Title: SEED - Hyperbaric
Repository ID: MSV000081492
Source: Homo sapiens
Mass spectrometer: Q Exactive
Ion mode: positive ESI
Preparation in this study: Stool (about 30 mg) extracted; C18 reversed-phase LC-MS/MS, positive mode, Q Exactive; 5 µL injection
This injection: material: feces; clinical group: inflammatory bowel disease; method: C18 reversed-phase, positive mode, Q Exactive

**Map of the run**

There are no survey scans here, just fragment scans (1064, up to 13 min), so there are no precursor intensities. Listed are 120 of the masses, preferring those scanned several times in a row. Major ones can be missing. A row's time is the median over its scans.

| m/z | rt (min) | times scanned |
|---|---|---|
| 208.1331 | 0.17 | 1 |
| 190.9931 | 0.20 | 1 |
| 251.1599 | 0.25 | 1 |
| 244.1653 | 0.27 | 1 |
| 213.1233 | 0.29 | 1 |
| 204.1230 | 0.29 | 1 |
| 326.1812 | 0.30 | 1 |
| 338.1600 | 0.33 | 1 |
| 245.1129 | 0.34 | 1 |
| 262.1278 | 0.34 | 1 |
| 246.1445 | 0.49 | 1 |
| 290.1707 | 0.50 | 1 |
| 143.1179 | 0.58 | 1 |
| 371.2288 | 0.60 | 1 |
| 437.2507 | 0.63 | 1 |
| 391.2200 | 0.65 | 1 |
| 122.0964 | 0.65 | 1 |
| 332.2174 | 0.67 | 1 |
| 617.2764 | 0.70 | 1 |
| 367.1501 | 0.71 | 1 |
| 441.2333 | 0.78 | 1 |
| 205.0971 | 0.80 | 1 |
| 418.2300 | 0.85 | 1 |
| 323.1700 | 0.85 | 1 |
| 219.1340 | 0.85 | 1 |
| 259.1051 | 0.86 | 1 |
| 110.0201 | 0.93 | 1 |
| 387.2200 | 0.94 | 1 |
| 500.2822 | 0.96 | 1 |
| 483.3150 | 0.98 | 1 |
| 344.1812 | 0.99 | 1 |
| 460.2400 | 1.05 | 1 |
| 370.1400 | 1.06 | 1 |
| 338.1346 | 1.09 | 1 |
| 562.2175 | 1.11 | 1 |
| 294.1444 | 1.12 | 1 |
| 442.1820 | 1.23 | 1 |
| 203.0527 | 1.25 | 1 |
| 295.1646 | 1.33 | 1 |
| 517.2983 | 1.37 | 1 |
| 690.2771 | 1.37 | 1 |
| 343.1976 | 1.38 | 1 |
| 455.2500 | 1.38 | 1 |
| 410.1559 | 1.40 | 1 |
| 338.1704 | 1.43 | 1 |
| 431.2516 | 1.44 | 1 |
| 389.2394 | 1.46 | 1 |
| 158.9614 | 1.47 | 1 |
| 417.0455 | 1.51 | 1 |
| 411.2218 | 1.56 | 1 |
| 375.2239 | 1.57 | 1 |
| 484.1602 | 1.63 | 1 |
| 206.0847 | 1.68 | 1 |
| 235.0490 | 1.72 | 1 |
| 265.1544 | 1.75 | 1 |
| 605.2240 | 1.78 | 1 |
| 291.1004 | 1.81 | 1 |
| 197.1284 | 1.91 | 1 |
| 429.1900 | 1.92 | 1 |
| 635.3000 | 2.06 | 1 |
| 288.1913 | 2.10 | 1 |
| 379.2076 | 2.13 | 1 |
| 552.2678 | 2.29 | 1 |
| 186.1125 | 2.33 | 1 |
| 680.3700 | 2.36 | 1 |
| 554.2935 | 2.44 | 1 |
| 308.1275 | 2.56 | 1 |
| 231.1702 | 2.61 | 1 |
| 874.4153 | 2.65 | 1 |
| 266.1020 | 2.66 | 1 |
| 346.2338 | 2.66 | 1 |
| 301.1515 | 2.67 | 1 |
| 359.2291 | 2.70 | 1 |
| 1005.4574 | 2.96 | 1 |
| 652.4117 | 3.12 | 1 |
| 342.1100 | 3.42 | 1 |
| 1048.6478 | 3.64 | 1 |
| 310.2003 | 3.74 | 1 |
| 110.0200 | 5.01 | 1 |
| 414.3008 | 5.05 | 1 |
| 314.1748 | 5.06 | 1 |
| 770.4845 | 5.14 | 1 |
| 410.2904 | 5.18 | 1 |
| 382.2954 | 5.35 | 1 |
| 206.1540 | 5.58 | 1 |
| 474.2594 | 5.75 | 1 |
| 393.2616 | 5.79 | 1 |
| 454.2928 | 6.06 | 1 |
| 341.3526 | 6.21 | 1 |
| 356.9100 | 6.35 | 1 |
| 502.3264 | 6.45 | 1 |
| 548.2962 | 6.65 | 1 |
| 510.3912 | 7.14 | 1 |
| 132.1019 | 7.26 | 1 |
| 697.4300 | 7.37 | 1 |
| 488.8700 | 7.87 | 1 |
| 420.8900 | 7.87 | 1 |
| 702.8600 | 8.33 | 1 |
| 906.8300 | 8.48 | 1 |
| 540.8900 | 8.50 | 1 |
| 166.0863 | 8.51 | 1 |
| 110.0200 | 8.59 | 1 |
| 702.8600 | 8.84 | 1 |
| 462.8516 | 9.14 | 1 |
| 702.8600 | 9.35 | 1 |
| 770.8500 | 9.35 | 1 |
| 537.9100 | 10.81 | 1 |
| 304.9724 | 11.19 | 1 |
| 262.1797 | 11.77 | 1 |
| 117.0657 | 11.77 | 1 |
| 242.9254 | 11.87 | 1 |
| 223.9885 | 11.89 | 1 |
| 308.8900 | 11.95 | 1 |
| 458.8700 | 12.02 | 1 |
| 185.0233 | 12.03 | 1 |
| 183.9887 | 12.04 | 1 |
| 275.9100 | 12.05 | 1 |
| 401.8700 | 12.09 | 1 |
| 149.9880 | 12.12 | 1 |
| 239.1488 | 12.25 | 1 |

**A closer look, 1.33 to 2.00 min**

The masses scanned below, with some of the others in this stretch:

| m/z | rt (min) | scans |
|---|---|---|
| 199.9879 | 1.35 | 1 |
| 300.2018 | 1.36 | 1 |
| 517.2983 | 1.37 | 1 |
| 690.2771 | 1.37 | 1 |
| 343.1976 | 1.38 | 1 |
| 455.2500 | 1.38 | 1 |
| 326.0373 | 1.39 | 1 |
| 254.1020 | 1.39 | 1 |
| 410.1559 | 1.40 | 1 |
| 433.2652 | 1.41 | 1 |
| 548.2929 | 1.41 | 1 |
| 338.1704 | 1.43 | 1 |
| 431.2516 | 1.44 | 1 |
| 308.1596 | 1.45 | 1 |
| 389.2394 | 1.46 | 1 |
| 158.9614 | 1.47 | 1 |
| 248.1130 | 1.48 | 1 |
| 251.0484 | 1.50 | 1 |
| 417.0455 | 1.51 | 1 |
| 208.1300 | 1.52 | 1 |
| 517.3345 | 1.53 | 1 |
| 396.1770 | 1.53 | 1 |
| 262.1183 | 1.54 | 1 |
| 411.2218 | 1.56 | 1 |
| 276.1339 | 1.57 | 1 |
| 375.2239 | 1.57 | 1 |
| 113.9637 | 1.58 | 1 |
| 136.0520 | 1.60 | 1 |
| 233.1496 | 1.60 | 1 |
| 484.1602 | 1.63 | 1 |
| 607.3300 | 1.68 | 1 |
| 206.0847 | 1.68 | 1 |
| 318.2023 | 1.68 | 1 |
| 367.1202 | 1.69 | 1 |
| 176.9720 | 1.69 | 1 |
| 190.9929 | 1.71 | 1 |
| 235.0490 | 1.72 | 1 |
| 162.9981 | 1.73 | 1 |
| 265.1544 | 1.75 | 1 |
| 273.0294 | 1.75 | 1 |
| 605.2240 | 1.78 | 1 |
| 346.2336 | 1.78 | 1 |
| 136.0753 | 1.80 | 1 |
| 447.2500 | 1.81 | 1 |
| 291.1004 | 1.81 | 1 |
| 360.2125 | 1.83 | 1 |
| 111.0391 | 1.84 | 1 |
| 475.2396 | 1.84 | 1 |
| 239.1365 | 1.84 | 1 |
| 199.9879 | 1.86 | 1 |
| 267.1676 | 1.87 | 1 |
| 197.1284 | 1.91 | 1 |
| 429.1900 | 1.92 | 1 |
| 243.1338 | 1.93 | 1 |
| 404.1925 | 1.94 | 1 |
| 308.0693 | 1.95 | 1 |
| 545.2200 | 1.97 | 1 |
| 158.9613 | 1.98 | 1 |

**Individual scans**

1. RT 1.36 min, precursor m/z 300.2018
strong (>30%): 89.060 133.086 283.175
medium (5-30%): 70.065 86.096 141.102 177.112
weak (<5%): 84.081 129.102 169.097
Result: Ion formula C12H30NO7+; adduct and structure open. Confidence 1.00. Likely class: Organooxygen compounds.
Peaks: 283.175 C12H27O7+; 133.086 C6H13O3+; 89.060 C4H9O2+

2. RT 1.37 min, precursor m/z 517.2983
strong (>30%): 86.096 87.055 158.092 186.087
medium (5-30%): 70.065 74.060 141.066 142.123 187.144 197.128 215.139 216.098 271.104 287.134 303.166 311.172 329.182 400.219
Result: C22H41N6O8+; most likely C22H40N6O8 as [M+H]+. No structure assigned. Confidence 0.93. Likely class: Carboxylic acids and derivatives.
Peaks: 400.219 C17H30N5O6+; 329.182 C14H25N4O5+; 303.166 C12H23N4O5+; 287.134 C11H19N4O5+; 271.104 C10H15N4O5+; 216.098 C8H14N3O4+; 215.139 C10H19N2O3+; 197.128 C10H17N2O2+; 187.144 C9H19N2O2+; 186.087 C7H12N3O3+; 158.092 C6H12N3O2+; 142.123 C8H16NO+; 141.066 C6H9N2O2+; 87.055 C3H7N2O+; 86.096 C5H12N+; 74.060 C3H8NO+; 70.065 C4H8N+
Chance of each structure for C22H40N6O8 [M+H]+: CC(C)CC(N)C(=O)NC(C(=O)NC(CC(N)=O)C(=O)NC(C)C(=O)NC(C(=O)O)C(C)C)C(C)O (in silico): 0.10; none of these: 0.90

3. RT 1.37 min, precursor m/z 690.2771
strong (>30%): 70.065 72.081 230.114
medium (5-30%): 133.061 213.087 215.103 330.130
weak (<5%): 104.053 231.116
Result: C27H44N7O12S+; most likely C27H43N7O12S as [M+H]+. No structure assigned. Confidence 0.97.
Peaks: 230.114 C9H16N3O4+; 215.103 C9H15N2O4+; 213.087 C9H13N2O4+; 133.061 C4H9N2O3+; 104.053 C4H10NS+; 72.081 C4H10N+; 70.065 C4H8N+

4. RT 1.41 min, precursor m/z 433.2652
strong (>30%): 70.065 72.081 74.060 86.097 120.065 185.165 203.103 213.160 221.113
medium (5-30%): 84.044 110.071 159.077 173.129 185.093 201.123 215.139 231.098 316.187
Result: C19H37N4O7+; most likely C19H36N4O7 as [M+H]+. No structure assigned. Confidence 0.99. Likely class: Polypeptides.
Peaks: 316.187 C14H26N3O5+; 231.098 C9H15N2O5+; 221.113 C8H17N2O5+; 215.139 C10H19N2O3+; 213.160 C11H21N2O2+; 203.103 C8H15N2O4+; 201.123 C9H17N2O3+; 185.165 C10H21N2O+; 185.093 C8H13N2O3+; 173.129 C8H17N2O2+; 159.077 C6H11N2O3+; 120.065 C4H10NO3+; 110.071 C5H8N3+; 86.097 C5H12N+; 84.044 C4H6NO+; 74.060 C3H8NO+; 72.081 C4H10N+; 70.065 C4H8N+

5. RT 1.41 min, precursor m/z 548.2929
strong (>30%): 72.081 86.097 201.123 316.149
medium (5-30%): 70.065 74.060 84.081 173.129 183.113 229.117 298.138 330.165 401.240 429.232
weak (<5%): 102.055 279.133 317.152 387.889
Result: C23H42N5O10+; most likely C23H41N5O10 as [M+H]+. No structure assigned. Confidence 0.99.
Peaks: 401.240 C18H33N4O6+; 330.165 C14H24N3O6+; 316.149 C13H22N3O6+; 298.138 C13H20N3O5+; 201.123 C9H17N2O3+; 183.113 C9H15N2O2+; 173.129 C8H17N2O2+; 102.055 C4H8NO2+; 86.097 C5H12N+; 84.081 C5H10N+; 74.060 C3H8NO+; 72.081 C4H10N+; 70.065 C4H8N+

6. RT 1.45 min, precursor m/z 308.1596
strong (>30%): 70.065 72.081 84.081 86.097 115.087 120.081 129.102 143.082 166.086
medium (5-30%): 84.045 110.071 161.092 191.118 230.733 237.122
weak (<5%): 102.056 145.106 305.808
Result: C15H22N3O4+; most likely C15H21N3O4 as [M+H]+. No structure assigned. Confidence 0.99.
Peaks: 191.118 C11H15N2O+; 166.086 C9H12NO2+; 161.092 C6H13N2O3+; 143.082 C6H11N2O2+; 129.102 C6H13N2O+; 120.081 C8H10N+; 115.087 C5H11N2O+; 110.071 C5H8N3+; 102.056 C4H8NO2+; 86.097 C5H12N+; 84.081 C5H10N+; 84.045 C4H6NO+; 72.081 C4H10N+; 70.065 C4H8N+

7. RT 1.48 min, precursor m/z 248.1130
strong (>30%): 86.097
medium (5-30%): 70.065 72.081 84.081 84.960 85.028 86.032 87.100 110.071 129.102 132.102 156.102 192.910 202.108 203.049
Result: C10H18NO6+; most likely C10H17NO6 as [M+H]+. No structure assigned. Confidence 0.90. Likely class: Carboxylic acids and derivatives.
Peaks: 202.108 C9H16NO4+; 156.102 C8H14NO2+; 132.102 C6H14NO2+; 86.097 C5H12N+; 85.028 C4H5O2+; 84.081 C5H10N+; 72.081 C4H10N+; 70.065 C4H8N+

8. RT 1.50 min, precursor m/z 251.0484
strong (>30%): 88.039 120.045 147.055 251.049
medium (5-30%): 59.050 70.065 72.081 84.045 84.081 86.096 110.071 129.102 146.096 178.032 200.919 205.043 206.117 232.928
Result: C11H11N2O3S+; most likely C11H10N2O3S as [M+H]+. No structure assigned. Confidence 0.89.
Peaks: 251.049 precursor; 205.043 C10H9N2OS+; 178.032 C9H8NOS+; 147.055 C8H7N2O+; 120.045 C7H6NO+; 88.039 C3H6NO2+; 84.045 C4H6NO+; 59.050 C3H7O+
Chance of each structure for C11H10N2O3S [M+H]+: O=C(O)C1CSC2(N1)C(=O)Nc1ccccc12: 0.11; O=C(O)C1CSC2Nc3ccccc3C(=O)N21 (in silico): 0.07; O=C(O)C1CSC(c2nc3ccccc3o2)N1 (in silico): 0.06; none of these: 0.76

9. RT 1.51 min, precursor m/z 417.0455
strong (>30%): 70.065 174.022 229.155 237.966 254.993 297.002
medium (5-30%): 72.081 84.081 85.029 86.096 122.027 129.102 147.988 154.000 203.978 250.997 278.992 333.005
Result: Precursor loses C6H10O5 to 254.993. Fragments with one fitting formula: 129.102 C6H13N2O+, 86.096 C5H12N+, 85.029 C4H5O2+, 84.081 C5H10N+, 72.081 C4H10N+, 70.065 C4H8N+. Often a marker: 86.096 (leucine or isoleucine immonium), 70.065 (proline immonium); isomers are possible. Formula: undetermined. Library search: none.

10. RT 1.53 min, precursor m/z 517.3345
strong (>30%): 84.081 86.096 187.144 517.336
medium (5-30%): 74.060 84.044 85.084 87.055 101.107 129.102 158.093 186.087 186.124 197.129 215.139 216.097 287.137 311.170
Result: Fragments with one fitting formula: 129.102 C6H13N2O+, 101.107 C5H13N2+, 87.055 C3H7N2O+, 86.096 C5H12N+, 84.081 C5H10N+, 84.044 C4H6NO+, 74.060 C3H8NO+. Often a marker: 86.096 (leucine or isoleucine immonium), 84.081 (lysine or pipecolate immonium); isomers are possible. Ranked ion formulas (unconfirmed): C23H45N6O7+ 0.13. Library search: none.

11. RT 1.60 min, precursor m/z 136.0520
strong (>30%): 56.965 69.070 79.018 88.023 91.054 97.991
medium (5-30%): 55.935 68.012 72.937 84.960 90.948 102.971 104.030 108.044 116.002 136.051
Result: Fragments with one fitting formula: 108.044 C6H6NO+, 91.054 C7H7+, 79.018 C5H3O+, 69.070 C5H9+. Often a marker: 91.054 (benzyl or tropylium); isomers are possible. Formula: undetermined. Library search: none.

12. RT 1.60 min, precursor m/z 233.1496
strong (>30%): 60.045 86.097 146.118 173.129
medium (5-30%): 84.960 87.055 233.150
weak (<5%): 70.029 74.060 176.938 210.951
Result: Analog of Ser-Ile (CCC(C)C(NC(=O)C(N)CO)C(=O)O); mass difference +14.0157, +CH2. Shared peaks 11, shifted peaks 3. That gives C10H20N2O4 ([M+H]+). Suggests one more CH2 (methylated form or homolog). The link is tentative.
Peaks: 233.150 precursor; 173.129 C8H17N2O2+; 146.118 C7H16NO2+; 87.055 C3H7N2O+; 86.097 C5H12N+; 74.060 C3H8NO+; 60.045 C2H6NO+

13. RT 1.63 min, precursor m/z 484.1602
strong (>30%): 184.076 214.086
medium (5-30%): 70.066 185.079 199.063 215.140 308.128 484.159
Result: Precursor loses C6H8O6 to 308.128. Fragments with one fitting formula: 70.066 C4H8N+. Formula: undetermined. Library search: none.

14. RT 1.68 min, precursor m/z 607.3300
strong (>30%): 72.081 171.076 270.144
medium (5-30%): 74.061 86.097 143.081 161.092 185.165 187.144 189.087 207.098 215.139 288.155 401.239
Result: C25H47N6O11+; most likely C25H46N6O11 as [M+H]+. No structure assigned. Confidence 0.91.
Peaks: 288.155 C12H22N3O5+; 270.144 C12H20N3O4+; 215.139 C10H19N2O3+; 207.098 C7H15N2O5+; 189.087 C7H13N2O4+; 187.144 C9H19N2O2+; 185.165 C10H21N2O+; 171.076 C7H11N2O3+; 161.092 C6H13N2O3+; 143.081 C6H11N2O2+; 86.097 C5H12N+; 74.061 C3H8NO+; 72.081 C4H10N+

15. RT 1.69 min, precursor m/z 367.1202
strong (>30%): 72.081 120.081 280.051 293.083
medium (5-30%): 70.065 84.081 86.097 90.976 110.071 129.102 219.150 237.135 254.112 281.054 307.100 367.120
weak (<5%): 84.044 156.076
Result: Fragments with one fitting formula: 129.102 C6H13N2O+, 120.081 C8H10N+, 110.071 C5H8N3+, 86.097 C5H12N+, 84.081 C5H10N+, 72.081 C4H10N+, 70.065 C4H8N+. Often a marker: 120.081 (phenylalanine immonium), 86.097 (leucine or isoleucine immonium), 70.065 (proline immonium); isomers are possible. Formula: undetermined. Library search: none.

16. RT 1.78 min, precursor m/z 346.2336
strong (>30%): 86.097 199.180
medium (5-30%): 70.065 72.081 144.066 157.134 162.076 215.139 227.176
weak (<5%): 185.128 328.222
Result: C16H32N3O5+; most likely C16H31N3O5 as [M+H]+. No structure assigned. Confidence 0.96.
Peaks: 328.222 C16H30N3O4+; 227.176 C12H23N2O2+; 215.139 C10H19N2O3+; 199.180 C11H23N2O+; 185.128 C9H17N2O2+; 162.076 C6H12NO4+; 157.134 C8H17N2O+; 144.066 C6H10NO3+; 86.097 C5H12N+; 72.081 C4H10N+; 70.065 C4H8N+

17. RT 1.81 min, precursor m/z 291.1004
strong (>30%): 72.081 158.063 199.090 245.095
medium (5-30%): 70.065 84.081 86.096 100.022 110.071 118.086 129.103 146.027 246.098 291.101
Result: C11H19N2O5S+; most likely C11H18N2O5S as [M+H]+. No structure assigned. Confidence 0.99. Likely class: Carboxylic acids and derivatives.
Peaks: 291.101 precursor; 245.095 C10H17N2O3S+; 199.090 C9H15N2OS+; 158.063 C7H12NOS+; 146.027 C5H8NO2S+; 129.103 C6H13N2O+; 118.086 C5H12NO2+; 100.022 C4H6NS+; 86.096 C5H12N+; 84.081 C5H10N+; 72.081 C4H10N+; 70.065 C4H8N+
Chance of each structure for C11H18N2O5S [M+H]+: CC(C)C(NC(=O)C1CSCC(C(=O)O)N1)C(=O)O (in silico): 0.19; none of these: 0.81

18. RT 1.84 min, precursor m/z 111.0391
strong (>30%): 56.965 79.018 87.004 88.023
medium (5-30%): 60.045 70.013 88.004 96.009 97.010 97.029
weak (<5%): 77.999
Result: Fragments with one fitting formula: 60.045 C2H6NO+. Formula: undetermined. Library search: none.

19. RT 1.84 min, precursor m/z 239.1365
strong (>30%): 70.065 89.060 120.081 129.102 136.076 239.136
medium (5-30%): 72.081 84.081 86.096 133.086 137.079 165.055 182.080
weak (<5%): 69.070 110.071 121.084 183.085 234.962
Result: C10H20N2NaO3+; most likely C10H20N2O3 as [M+Na]+. No structure assigned. Confidence 0.92. Likely class: Carboxylic acids and derivatives. Another ion of the same compound would help confirm this.
Peaks: 239.136 precursor; 136.076 C8H10NO+; 133.086 C6H13O3+; 129.102 C6H13N2O+; 120.081 C8H10N+; 89.060 C4H9O2+; 86.096 C5H12N+; 84.081 C5H10N+; 72.081 C4H10N+; 70.065 C4H8N+; 69.070 C5H9+

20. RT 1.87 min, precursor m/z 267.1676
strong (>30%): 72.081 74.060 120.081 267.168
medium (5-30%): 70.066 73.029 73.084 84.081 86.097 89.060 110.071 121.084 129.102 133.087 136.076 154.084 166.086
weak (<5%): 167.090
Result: C12H24N2NaO3+; most likely C12H24N2O3 as [M+Na]+. No structure assigned. Confidence 0.95. Likely class: Carboxylic acids and derivatives.
Peaks: 267.168 precursor; 166.086 C9H12NO2+; 154.084 C6H13NNaO2+; 136.076 C8H10NO+; 129.102 C6H13N2O+; 120.081 C8H10N+; 86.097 C5H12N+; 84.081 C5H10N+; 74.060 C3H8NO+; 73.029 C3H5O2+; 72.081 C4H10N+; 70.066 C4H8N+
Chance of each structure for C12H24N2O3 [M+Na]+: Leucylleucine, CC(C)CC(N)C(=O)NC(CC(C)C)C(=O)O: 0.21; Isoleucylisoleucine, CCC(C)C(N)C(=O)NC(C(=O)O)C(C)CC: 0.09; H-Ile-Leu-OH, CCC(C)C(N)C(=O)NC(CC(C)C)C(=O)O: 0.07; H-Leu-Ile-OH, CCC(C)C(NC(=O)C(N)CC(C)C)C(=O)O: 0.05; none of these: 0.58

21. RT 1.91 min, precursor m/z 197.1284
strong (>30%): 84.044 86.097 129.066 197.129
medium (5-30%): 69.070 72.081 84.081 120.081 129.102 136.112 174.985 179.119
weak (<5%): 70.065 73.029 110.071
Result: Ion formula C10H17N2O2+; adduct and structure open. Confidence 0.98. Likely class: Carboxylic acids and derivatives.
Peaks: 197.129 precursor; 179.119 C10H15N2O+; 136.112 C9H14N+; 129.102 C6H13N2O+; 129.066 C5H9N2O2+; 120.081 C8H10N+; 86.097 C5H12N+; 84.081 C5H10N+; 84.044 C4H6NO+; 73.029 C3H5O2+; 72.081 C4H10N+; 70.065 C4H8N+; 69.070 C5H9+

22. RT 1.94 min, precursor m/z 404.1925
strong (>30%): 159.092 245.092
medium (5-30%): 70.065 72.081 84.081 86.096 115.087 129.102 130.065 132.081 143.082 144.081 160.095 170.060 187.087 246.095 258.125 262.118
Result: C19H26N5O5+; most likely C19H25N5O5 as [M+H]+. No structure assigned. Confidence 0.99. Likely class: Polypeptides.
Peaks: 262.118 C13H16N3O3+; 258.125 C14H16N3O2+; 245.092 C13H13N2O3+; 187.087 C11H11N2O+; 170.060 C11H8NO+; 159.092 C10H11N2+; 144.081 C10H10N+; 143.082 C6H11N2O2+; 132.081 C9H10N+; 130.065 C9H8N+; 129.102 C6H13N2O+; 115.087 C5H11N2O+; 86.096 C5H12N+; 84.081 C5H10N+; 72.081 C4H10N+; 70.065 C4H8N+
Chance of each structure for C19H25N5O5 [M+H]+: CC(N)C(=O)NC(C)C(=O)NC(Cc1c[nH]c2ccccc12)C(=O)NCC(=O)O (in silico): 0.22; none of these: 0.78

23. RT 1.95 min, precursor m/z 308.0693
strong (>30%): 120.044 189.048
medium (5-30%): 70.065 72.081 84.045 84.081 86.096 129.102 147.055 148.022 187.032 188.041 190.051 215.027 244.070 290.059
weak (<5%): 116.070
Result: Precursor loses H2O to 290.059. Ranked ion formulas (unconfirmed): C13H14N3O4S+ 0.83. If right, neutral C13H13N3O4S, [M+H]+. Under C13H14N3O4S+: assigned ions: 290.059 C13H12N3O3S+, 215.027 C11H7N2OS+, 189.048 C10H9N2S+, 187.032 C10H7N2S+, 148.022 C8H6NS+, 147.055 C8H7N2O+, 120.044 C7H6NO+, 116.070 C5H10NO2+, 84.081 C5H10N+, 84.045 C4H6NO+, 70.065 C4H8N+. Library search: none.

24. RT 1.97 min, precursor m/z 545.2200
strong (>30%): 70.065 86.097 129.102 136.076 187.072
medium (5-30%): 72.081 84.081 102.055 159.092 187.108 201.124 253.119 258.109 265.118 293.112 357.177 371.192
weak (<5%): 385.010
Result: Fragments with one fitting formula: 159.092 C10H11N2+, 136.076 C8H10NO+, 129.102 C6H13N2O+, 102.055 C4H8NO2+, 86.097 C5H12N+, 84.081 C5H10N+, 72.081 C4H10N+, 70.065 C4H8N+. Often a marker: 159.092 (tryptophan immonium), 136.076 (tyrosine immonium), 86.097 (leucine or isoleucine immonium); isomers are possible. Ranked ion formulas (unconfirmed): C21H33N6O11+ 0.13; C20H37N2O15+ 0.09. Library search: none.

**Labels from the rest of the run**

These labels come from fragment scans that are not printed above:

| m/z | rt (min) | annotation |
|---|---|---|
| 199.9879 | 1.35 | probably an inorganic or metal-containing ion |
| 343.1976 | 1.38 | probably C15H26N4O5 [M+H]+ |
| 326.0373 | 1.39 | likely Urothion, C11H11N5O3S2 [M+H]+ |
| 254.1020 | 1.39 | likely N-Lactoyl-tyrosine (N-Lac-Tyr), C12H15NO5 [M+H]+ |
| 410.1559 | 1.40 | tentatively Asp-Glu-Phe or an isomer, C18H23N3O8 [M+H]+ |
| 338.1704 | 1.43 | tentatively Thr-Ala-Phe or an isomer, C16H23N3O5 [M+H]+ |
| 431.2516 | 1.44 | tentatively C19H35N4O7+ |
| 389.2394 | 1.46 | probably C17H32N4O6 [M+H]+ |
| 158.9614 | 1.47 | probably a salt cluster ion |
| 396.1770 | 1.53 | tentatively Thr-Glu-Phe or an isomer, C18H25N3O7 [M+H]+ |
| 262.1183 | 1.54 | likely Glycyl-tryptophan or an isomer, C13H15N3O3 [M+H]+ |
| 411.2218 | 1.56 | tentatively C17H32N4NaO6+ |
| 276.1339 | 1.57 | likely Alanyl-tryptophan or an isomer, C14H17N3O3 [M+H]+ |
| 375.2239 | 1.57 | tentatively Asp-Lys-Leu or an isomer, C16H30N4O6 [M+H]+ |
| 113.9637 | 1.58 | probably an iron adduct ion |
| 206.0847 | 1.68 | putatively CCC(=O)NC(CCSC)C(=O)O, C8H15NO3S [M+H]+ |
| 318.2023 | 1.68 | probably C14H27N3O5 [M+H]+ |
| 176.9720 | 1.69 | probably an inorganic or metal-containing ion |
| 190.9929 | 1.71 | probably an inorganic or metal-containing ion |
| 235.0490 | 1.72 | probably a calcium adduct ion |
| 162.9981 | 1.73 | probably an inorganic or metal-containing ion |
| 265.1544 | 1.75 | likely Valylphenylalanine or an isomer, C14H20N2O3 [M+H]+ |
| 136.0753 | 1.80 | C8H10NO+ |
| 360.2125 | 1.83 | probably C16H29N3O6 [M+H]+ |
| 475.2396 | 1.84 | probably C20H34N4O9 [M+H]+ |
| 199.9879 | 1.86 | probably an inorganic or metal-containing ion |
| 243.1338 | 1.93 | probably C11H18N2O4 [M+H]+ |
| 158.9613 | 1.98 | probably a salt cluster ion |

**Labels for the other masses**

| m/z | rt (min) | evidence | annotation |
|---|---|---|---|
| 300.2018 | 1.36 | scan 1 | C12H30NO7+ |
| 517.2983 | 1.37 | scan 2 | probably C22H40N6O8 [M+H]+ |
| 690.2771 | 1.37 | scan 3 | probably C27H43N7O12S [M+H]+ |
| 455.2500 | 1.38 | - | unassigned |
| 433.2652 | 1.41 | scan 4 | probably C19H36N4O7 [M+H]+ |
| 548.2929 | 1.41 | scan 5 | probably C23H41N5O10 [M+H]+ |
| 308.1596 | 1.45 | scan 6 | probably C15H21N3O4 [M+H]+ |
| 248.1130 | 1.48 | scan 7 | probably C10H17NO6 [M+H]+ |
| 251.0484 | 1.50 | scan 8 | probably C11H10N2O3S [M+H]+ |
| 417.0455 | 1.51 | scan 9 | unassigned |
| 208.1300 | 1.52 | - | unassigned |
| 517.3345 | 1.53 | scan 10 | unassigned |
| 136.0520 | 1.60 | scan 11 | unassigned |
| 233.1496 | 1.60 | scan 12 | probably C10H20N2O4 [M+H]+ |
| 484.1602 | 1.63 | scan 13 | unassigned |
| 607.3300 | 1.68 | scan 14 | probably C25H46N6O11 [M+H]+ |
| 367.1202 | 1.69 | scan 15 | unassigned |
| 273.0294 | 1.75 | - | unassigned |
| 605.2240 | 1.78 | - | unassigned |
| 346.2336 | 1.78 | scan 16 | probably C16H31N3O5 [M+H]+ |
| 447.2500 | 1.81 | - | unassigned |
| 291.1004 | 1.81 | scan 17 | probably C11H18N2O5S [M+H]+ |
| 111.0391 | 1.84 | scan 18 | unassigned |
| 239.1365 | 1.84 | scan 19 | probably C10H20N2O3 [M+Na]+ |
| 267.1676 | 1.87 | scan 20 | probably C12H24N2O3 [M+Na]+ |
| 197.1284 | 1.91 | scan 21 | C10H17N2O2+ |
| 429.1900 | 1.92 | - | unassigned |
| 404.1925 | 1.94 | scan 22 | probably C19H25N5O5 [M+H]+ |
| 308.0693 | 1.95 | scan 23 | unassigned |
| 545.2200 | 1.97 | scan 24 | unassigned |